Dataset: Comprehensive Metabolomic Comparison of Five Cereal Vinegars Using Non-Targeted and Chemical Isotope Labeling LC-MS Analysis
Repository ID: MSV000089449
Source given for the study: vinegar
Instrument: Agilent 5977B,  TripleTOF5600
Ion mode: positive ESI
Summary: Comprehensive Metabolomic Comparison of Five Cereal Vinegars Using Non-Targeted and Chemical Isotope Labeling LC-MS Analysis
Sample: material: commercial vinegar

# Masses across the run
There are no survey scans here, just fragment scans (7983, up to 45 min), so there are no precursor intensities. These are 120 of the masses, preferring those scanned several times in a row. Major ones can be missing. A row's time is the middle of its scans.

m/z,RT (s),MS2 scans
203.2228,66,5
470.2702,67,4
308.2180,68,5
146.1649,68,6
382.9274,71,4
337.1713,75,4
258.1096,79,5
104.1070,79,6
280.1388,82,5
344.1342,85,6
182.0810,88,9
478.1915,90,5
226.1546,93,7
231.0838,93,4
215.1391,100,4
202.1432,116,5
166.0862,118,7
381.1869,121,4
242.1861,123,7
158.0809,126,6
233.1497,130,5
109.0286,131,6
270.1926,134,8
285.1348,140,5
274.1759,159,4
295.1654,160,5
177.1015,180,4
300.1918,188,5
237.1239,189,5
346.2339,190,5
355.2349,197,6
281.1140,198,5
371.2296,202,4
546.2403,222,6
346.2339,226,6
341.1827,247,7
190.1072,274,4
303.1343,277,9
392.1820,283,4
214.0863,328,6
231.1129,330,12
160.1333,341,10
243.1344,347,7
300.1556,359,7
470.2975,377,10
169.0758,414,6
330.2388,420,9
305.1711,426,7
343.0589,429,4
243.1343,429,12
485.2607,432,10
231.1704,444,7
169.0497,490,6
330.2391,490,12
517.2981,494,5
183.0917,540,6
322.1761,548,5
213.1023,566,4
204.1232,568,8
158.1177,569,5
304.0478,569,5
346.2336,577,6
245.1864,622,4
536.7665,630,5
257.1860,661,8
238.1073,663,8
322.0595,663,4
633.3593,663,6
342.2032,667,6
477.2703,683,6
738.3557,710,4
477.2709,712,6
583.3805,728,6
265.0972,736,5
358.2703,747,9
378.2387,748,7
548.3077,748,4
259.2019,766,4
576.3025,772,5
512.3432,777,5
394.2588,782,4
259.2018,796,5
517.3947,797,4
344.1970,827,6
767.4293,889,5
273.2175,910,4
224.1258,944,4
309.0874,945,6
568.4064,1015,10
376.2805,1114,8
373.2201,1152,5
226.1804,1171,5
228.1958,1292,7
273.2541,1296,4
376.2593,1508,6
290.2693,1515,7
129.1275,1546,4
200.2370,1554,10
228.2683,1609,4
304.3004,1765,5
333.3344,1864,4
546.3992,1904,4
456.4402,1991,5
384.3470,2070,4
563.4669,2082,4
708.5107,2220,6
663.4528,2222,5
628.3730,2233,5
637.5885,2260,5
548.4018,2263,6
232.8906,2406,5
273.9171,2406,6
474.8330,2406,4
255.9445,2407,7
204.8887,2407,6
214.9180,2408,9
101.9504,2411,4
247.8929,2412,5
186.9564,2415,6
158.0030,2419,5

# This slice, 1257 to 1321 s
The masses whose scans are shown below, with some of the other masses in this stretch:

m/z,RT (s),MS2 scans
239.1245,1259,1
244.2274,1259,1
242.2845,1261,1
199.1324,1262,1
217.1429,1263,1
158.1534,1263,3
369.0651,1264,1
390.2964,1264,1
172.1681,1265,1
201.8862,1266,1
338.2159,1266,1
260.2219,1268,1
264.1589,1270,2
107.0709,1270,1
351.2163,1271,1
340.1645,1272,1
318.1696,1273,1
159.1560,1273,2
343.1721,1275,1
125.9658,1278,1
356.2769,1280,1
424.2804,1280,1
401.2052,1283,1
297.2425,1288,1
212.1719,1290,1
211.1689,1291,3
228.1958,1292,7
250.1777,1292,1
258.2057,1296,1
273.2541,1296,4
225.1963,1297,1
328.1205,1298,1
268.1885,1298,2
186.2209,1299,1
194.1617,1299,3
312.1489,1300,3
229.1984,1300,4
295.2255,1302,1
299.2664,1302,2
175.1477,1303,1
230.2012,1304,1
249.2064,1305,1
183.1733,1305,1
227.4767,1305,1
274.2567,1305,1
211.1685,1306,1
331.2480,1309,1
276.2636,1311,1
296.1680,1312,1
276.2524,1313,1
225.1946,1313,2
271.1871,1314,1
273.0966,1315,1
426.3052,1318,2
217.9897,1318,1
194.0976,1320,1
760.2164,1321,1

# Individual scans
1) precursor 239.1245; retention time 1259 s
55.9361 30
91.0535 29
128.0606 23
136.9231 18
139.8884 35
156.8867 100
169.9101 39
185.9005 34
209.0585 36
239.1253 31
Composition C11H20NaO4+; not identified further. Another ion of the same compound would help confirm this. Much of the strong signal is not assigned to this ion.

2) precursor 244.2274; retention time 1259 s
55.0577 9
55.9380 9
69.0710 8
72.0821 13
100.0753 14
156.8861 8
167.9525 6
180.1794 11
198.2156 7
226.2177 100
Ion C14H30NO2+, likely [M+H]+ of C14H29NO2; structure open.
Peak formulas, by exact mass:
  69.0710 = C5H9+
  72.0821 = C4H10N+
  100.0753 = C5H10NO+
  226.2177 = C14H28NO+ (loss of H2O)

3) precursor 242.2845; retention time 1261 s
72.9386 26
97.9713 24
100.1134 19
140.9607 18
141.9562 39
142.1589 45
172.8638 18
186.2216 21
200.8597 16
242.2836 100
Composition C16H36N+; not identified further. Much of the strong signal is not assigned to this ion.

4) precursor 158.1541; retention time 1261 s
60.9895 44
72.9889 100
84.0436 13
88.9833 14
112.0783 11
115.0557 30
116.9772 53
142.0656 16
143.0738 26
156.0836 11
Ion formula probably C9H20NO+. This scan alone may not settle the call. Much of the strong signal is not assigned to this ion.

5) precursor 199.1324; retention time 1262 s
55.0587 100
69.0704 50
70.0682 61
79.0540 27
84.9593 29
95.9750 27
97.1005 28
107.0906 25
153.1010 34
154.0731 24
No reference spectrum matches. No confident formula. Fragments with one fitting formula: 97.1005 C7H13+, 79.0540 C6H7+, 69.0704 C5H9+.

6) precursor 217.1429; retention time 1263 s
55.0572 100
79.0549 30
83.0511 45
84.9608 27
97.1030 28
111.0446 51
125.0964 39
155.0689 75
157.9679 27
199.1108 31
Composition C11H21O4+; not identified further.

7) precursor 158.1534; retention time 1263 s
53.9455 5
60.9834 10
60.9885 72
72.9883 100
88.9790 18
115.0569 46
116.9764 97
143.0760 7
Ion formula probably C9H20NO+. This scan alone may not settle the call. Much of the strong signal is not assigned to this ion.

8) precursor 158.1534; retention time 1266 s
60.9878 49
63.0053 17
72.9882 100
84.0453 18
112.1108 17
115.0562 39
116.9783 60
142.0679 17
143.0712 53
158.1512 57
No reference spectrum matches. No confident formula. Precursor loses C2H6O to 112.1108.

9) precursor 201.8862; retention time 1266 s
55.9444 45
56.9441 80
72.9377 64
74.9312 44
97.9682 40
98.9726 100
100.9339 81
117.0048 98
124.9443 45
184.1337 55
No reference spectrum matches. No confident formula.

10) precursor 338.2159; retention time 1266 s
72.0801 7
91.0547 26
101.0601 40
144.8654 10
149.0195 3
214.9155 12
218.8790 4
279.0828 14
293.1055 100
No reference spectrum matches. No confident formula. Fragments with one fitting formula: 91.0547 C7H7+, 72.0801 C4H10N+. Often a marker: 91.0547 (benzyl or tropylium); isomers are possible.

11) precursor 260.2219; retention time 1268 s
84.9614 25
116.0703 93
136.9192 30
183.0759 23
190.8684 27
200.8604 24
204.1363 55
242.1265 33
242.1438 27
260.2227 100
Ion formula probably C14H30NO3+. Much of the strong signal is not assigned to this ion.

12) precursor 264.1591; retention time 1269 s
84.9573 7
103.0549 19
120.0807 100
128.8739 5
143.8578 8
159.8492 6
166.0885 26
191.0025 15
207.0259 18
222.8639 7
[M+H]+ of C15H21NO3; a weak lead is Phe-C6:0, CCCCCC(=O)NC(Cc1ccccc1)C(=O)O or something close to it. This scan alone may not settle the call.
Candidates for C15H21NO3 [M+H]+, with the chance of each:
  Phe-C6:0, CCCCCC(=O)NC(Cc1ccccc1)C(=O)O: 0.37
  2-(4-methylpentanoylamino)-3-phenylpropanoic acid, CC(C)CCC(=O)NC(Cc1ccccc1)C(=O)O: 0.22
  other: 0.41
Peak formulas, by exact mass:
  103.0549 = C8H7+
  120.0807 = C8H10N+

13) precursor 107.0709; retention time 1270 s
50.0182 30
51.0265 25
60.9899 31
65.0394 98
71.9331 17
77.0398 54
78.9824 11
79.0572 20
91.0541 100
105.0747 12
Ion formula probably C4H11O3+. This spectrum alone may not be enough to confirm it. Much of the strong signal is not assigned to this ion.

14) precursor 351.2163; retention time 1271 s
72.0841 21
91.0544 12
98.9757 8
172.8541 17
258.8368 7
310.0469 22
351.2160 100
Ion formula probably C18H32NaO5+. Another ion of the same compound would help confirm this.

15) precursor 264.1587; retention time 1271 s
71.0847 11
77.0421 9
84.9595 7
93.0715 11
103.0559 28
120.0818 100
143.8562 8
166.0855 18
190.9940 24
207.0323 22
[M+H]+ of C15H21NO3; a weak lead is Phe-C6:0, CCCCCC(=O)NC(Cc1ccccc1)C(=O)O or something close to it. This scan alone may not settle the call.
Candidates for C15H21NO3 [M+H]+, with the chance of each:
  Phe-C6:0, CCCCCC(=O)NC(Cc1ccccc1)C(=O)O: 0.33
  2-(4-methylpentanoylamino)-3-phenylpropanoic acid, CC(C)CCC(=O)NC(Cc1ccccc1)C(=O)O: 0.20
  other: 0.47
Peak formulas, by exact mass:
  71.0847 = C5H11+
  120.0818 = C8H10N+
  166.0855 = C9H12NO2+ (loss of C6H10O)

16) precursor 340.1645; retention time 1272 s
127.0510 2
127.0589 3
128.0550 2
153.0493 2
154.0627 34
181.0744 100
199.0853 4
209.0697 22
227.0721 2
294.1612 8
Ion C19H22N3O3+, likely [M+H]+ of C19H21N3O3; structure open.
Candidates for C19H21N3O3 [M+H]+, with the chance of each:
  Cc1nc(C(=O)NC(CC(C)C)C(=O)O)cc2c1[nH]c1ccccc12: 0.07
  CCC(C)C(NC(=O)c1cc2c([nH]c3ccccc32)c(C)n1)C(=O)O: 0.07
  other: 0.86
Peak formulas, by exact mass:
  154.0627 = C8H10O3+•
  181.0744 = C9H11NO3+•
  294.1612 = C18H20N3O+ (loss of CH2O2)

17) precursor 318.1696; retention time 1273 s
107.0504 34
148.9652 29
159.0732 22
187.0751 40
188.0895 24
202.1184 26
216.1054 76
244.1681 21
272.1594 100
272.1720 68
Ion formula probably C18H24NO4+. Much of the strong signal is not assigned to this ion.

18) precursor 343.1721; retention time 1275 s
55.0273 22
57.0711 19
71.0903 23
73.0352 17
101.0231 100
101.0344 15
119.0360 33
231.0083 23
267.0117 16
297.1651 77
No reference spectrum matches. Candidate ion formulas, none certain: C12H27N2O9+, score 0.14. Fragments with one fitting formula: 101.0344 C3H5N2O2+, 101.0231 C4H5O3+, 57.0711 C4H9+.

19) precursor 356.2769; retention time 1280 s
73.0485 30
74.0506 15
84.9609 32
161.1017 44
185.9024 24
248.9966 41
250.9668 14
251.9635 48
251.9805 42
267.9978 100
Ion formula probably C20H38NO4+. This scan alone may not settle the call. Much of the strong signal is not assigned to this ion.

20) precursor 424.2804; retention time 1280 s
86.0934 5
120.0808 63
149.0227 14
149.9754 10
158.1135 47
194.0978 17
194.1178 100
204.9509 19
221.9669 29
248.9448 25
Ion formula probably C22H38N3O5+.
Candidates for C22H34N2O5 [M+NH4]+, with the chance of each:
  CCOC(=O)C(Cc1ccccc1)NC(=O)C(CC(C)C)NC(=O)OC(C)(C)C (in silico): 0.10
  other: 0.90
Peak formulas, by exact mass:
  120.0808 = C8H10N+
  149.0227 = C8H5O3+
  194.0978 = C14H12N+
  194.1178 = C11H16NO2+

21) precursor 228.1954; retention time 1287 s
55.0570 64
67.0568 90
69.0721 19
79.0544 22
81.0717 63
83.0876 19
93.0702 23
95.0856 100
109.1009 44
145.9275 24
Composition C13H26NO2+; not identified further. This scan alone may not settle the call. Much of the strong signal is not assigned to this ion.

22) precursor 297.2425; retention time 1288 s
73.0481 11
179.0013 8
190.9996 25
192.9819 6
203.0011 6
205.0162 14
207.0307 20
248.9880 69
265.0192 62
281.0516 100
Reads as siloxane background ion.

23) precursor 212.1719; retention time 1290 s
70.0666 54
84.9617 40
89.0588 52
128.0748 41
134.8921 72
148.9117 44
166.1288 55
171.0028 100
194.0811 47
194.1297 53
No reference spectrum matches. No confident formula.

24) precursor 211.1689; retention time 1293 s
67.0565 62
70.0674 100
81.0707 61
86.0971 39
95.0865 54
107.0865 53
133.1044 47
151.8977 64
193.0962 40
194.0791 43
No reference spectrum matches. No confident formula. Fragments with one fitting formula: 107.0865 C8H11+, 95.0865 C7H11+, 81.0707 C6H9+.

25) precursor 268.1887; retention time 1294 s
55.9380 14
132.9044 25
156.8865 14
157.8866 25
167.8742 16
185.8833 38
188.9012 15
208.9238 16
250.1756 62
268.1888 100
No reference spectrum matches. No confident formula.

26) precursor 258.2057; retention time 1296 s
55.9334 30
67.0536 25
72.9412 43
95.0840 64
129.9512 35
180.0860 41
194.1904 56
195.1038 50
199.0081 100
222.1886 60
Ion formula probably C14H28NO3+. Much of the strong signal is not assigned to this ion.

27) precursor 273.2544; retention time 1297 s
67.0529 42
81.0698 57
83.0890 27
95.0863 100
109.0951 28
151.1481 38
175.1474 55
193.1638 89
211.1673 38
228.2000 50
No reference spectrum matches. No confident formula. Fragments with one fitting formula: 151.1481 C11H19+, 95.0863 C7H11+, 81.0698 C6H9+.

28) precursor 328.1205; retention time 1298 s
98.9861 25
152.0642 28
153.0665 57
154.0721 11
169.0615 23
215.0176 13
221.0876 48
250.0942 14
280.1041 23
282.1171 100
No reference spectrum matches. No confident formula. Precursor loses CH2O2 to 282.1171.

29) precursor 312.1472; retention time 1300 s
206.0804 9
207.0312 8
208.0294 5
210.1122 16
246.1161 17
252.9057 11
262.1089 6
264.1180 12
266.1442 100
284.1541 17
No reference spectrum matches. Candidate ion formulas, none certain: C12H26NO6S+, score 0.26. Precursor loses CO to 284.1541, CH2O2 to 266.1442.

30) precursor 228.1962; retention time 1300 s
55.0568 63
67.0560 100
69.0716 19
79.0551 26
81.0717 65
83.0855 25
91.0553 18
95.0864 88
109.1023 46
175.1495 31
Composition C13H26NO2+; not identified further. This scan alone may not settle the call. Much of the strong signal is not assigned to this ion.

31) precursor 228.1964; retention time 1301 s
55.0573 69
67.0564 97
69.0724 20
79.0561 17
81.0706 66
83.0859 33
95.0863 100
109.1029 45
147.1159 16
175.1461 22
Ion formula probably C13H26NO2+. This scan alone may not settle the call. Much of the strong signal is not assigned to this ion.

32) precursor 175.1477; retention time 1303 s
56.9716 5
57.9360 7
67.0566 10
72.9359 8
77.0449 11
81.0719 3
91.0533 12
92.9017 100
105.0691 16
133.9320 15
Composition C13H19+; not identified further. May be an in-source fragment. Much of the strong signal is not assigned to this ion.

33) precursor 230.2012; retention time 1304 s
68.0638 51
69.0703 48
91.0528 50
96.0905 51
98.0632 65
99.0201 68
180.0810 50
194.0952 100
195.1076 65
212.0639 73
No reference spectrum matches. No confident formula.

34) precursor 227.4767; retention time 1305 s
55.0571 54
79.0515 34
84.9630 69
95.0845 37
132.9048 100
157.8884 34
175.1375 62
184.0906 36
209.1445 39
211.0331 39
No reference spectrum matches. No confident formula.

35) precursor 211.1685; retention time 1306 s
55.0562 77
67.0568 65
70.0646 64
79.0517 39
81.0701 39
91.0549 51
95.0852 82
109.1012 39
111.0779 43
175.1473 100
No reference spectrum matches. No confident formula. Precursor loses 2 H2O to 175.1473. Fragments with one fitting formula: 109.1012 C8H13+, 95.0852 C7H11+, 81.0701 C6H9+.

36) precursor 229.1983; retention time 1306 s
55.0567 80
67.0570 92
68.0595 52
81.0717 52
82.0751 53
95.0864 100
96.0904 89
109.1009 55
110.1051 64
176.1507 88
Composition C13H26NO2+; not identified further. What was isolated is the M+1 isotope of that ion.

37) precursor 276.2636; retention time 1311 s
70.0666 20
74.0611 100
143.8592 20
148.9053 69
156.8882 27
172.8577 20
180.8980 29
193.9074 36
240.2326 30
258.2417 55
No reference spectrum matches. No confident formula. Fragments with one fitting formula: 74.0611 C3H8NO+.

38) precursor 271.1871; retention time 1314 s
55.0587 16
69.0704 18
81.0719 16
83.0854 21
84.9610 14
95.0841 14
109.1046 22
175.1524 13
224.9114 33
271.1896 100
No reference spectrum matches. No confident formula. Fragments with one fitting formula: 69.0704 C5H9+.

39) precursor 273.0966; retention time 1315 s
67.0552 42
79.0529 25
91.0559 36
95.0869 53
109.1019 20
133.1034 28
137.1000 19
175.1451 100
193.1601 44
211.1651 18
Ion formula probably C12H17O7+. Much of the strong signal is not assigned to this ion.

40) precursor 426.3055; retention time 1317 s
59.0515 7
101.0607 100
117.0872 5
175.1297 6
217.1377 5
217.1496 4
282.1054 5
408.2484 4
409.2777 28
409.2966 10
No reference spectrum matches. Candidate ion formulas, none certain: C20H44NO8+, score 0.54. If right, neutral C20H40O8, [M+NH4]+. If C20H44NO8+: assigned product ions: 409.2777 C20H41O8+, 101.0607 C5H9O2+.

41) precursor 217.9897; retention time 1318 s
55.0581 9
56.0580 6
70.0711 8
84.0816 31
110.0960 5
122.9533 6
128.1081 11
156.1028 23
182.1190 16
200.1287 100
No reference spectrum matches. No confident formula.

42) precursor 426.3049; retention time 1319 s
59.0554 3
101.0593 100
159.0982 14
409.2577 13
Ion C20H44NO8+, likely [M+NH4]+ of C20H40O8; structure open. This scan alone may not settle the call.
Candidates for C20H40O8 [M+NH4]+, with the chance of each:
  CC(=O)OCC(C)OCC(C)OCC(C)OCC(C)OCC(C)OCC(C)O (in silico): 0.09
  CC(=O)OC(C)COC(C)COC(C)COC(C)COC(C)COC(C)CO (in silico): 0.03
  other: 0.88
Peak formulas, by exact mass:
  101.0593 = C5H9O2+

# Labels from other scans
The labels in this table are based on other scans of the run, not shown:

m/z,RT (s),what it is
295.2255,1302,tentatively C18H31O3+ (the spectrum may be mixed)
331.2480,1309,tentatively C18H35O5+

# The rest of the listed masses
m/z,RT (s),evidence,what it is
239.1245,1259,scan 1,probably C11H20NaO4+ (the spectrum may be mixed)
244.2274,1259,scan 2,probably C14H29NO2 [M+H]+
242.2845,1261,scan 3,probably C16H36N+ (the spectrum may be mixed)
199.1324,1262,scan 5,not assigned
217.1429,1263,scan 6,probably C11H21O4+
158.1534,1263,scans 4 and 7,tentatively C9H20NO+ (the spectrum may be mixed)
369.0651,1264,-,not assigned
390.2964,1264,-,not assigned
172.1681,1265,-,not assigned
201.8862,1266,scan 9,not assigned
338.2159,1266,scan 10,not assigned
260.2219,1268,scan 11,tentatively C14H30NO3+ (the spectrum may be mixed)
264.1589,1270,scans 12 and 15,"tentatively Phe-C6:0 or an isomer, C15H21NO3 [M+H]+"
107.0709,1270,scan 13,tentatively C4H11O3+ (the spectrum may be mixed)
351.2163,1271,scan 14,tentatively C18H32NaO5+
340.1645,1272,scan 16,probably C19H21N3O3 [M+H]+
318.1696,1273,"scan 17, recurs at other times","tentatively C18H24NO4+ (the spectrum may be mixed) (perhaps background, or a peak's tail)"
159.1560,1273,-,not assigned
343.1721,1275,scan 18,not assigned
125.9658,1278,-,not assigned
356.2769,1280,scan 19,tentatively C20H38NO4+ (the spectrum may be mixed)
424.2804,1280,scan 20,tentatively C22H38N3O5+
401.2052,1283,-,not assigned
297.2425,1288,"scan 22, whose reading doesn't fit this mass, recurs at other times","not assigned (perhaps background, or a peak's tail)"
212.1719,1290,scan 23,not assigned
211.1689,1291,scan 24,not assigned
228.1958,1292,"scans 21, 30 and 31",probably C13H26NO2+ (the spectrum may be mixed)
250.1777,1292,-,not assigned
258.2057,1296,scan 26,tentatively C14H28NO3+ (the spectrum may be mixed)
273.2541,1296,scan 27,not assigned
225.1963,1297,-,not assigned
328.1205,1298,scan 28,not assigned
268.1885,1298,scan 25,not assigned
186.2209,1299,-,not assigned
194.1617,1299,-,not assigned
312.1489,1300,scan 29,not assigned
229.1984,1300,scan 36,perhaps an isotope peak of C13H26NO2+
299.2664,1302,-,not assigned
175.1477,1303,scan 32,probably C13H19+ (the spectrum may be mixed)
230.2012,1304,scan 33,not assigned
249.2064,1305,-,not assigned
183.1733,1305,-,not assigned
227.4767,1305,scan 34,not assigned
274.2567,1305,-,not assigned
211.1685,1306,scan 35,not assigned
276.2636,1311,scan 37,not assigned
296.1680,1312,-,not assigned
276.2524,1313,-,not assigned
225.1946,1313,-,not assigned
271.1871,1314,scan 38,not assigned
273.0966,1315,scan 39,tentatively C12H17O7+ (the spectrum may be mixed)
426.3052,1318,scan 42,probably C20H40O8 [M+NH4]+
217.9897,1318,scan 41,not assigned
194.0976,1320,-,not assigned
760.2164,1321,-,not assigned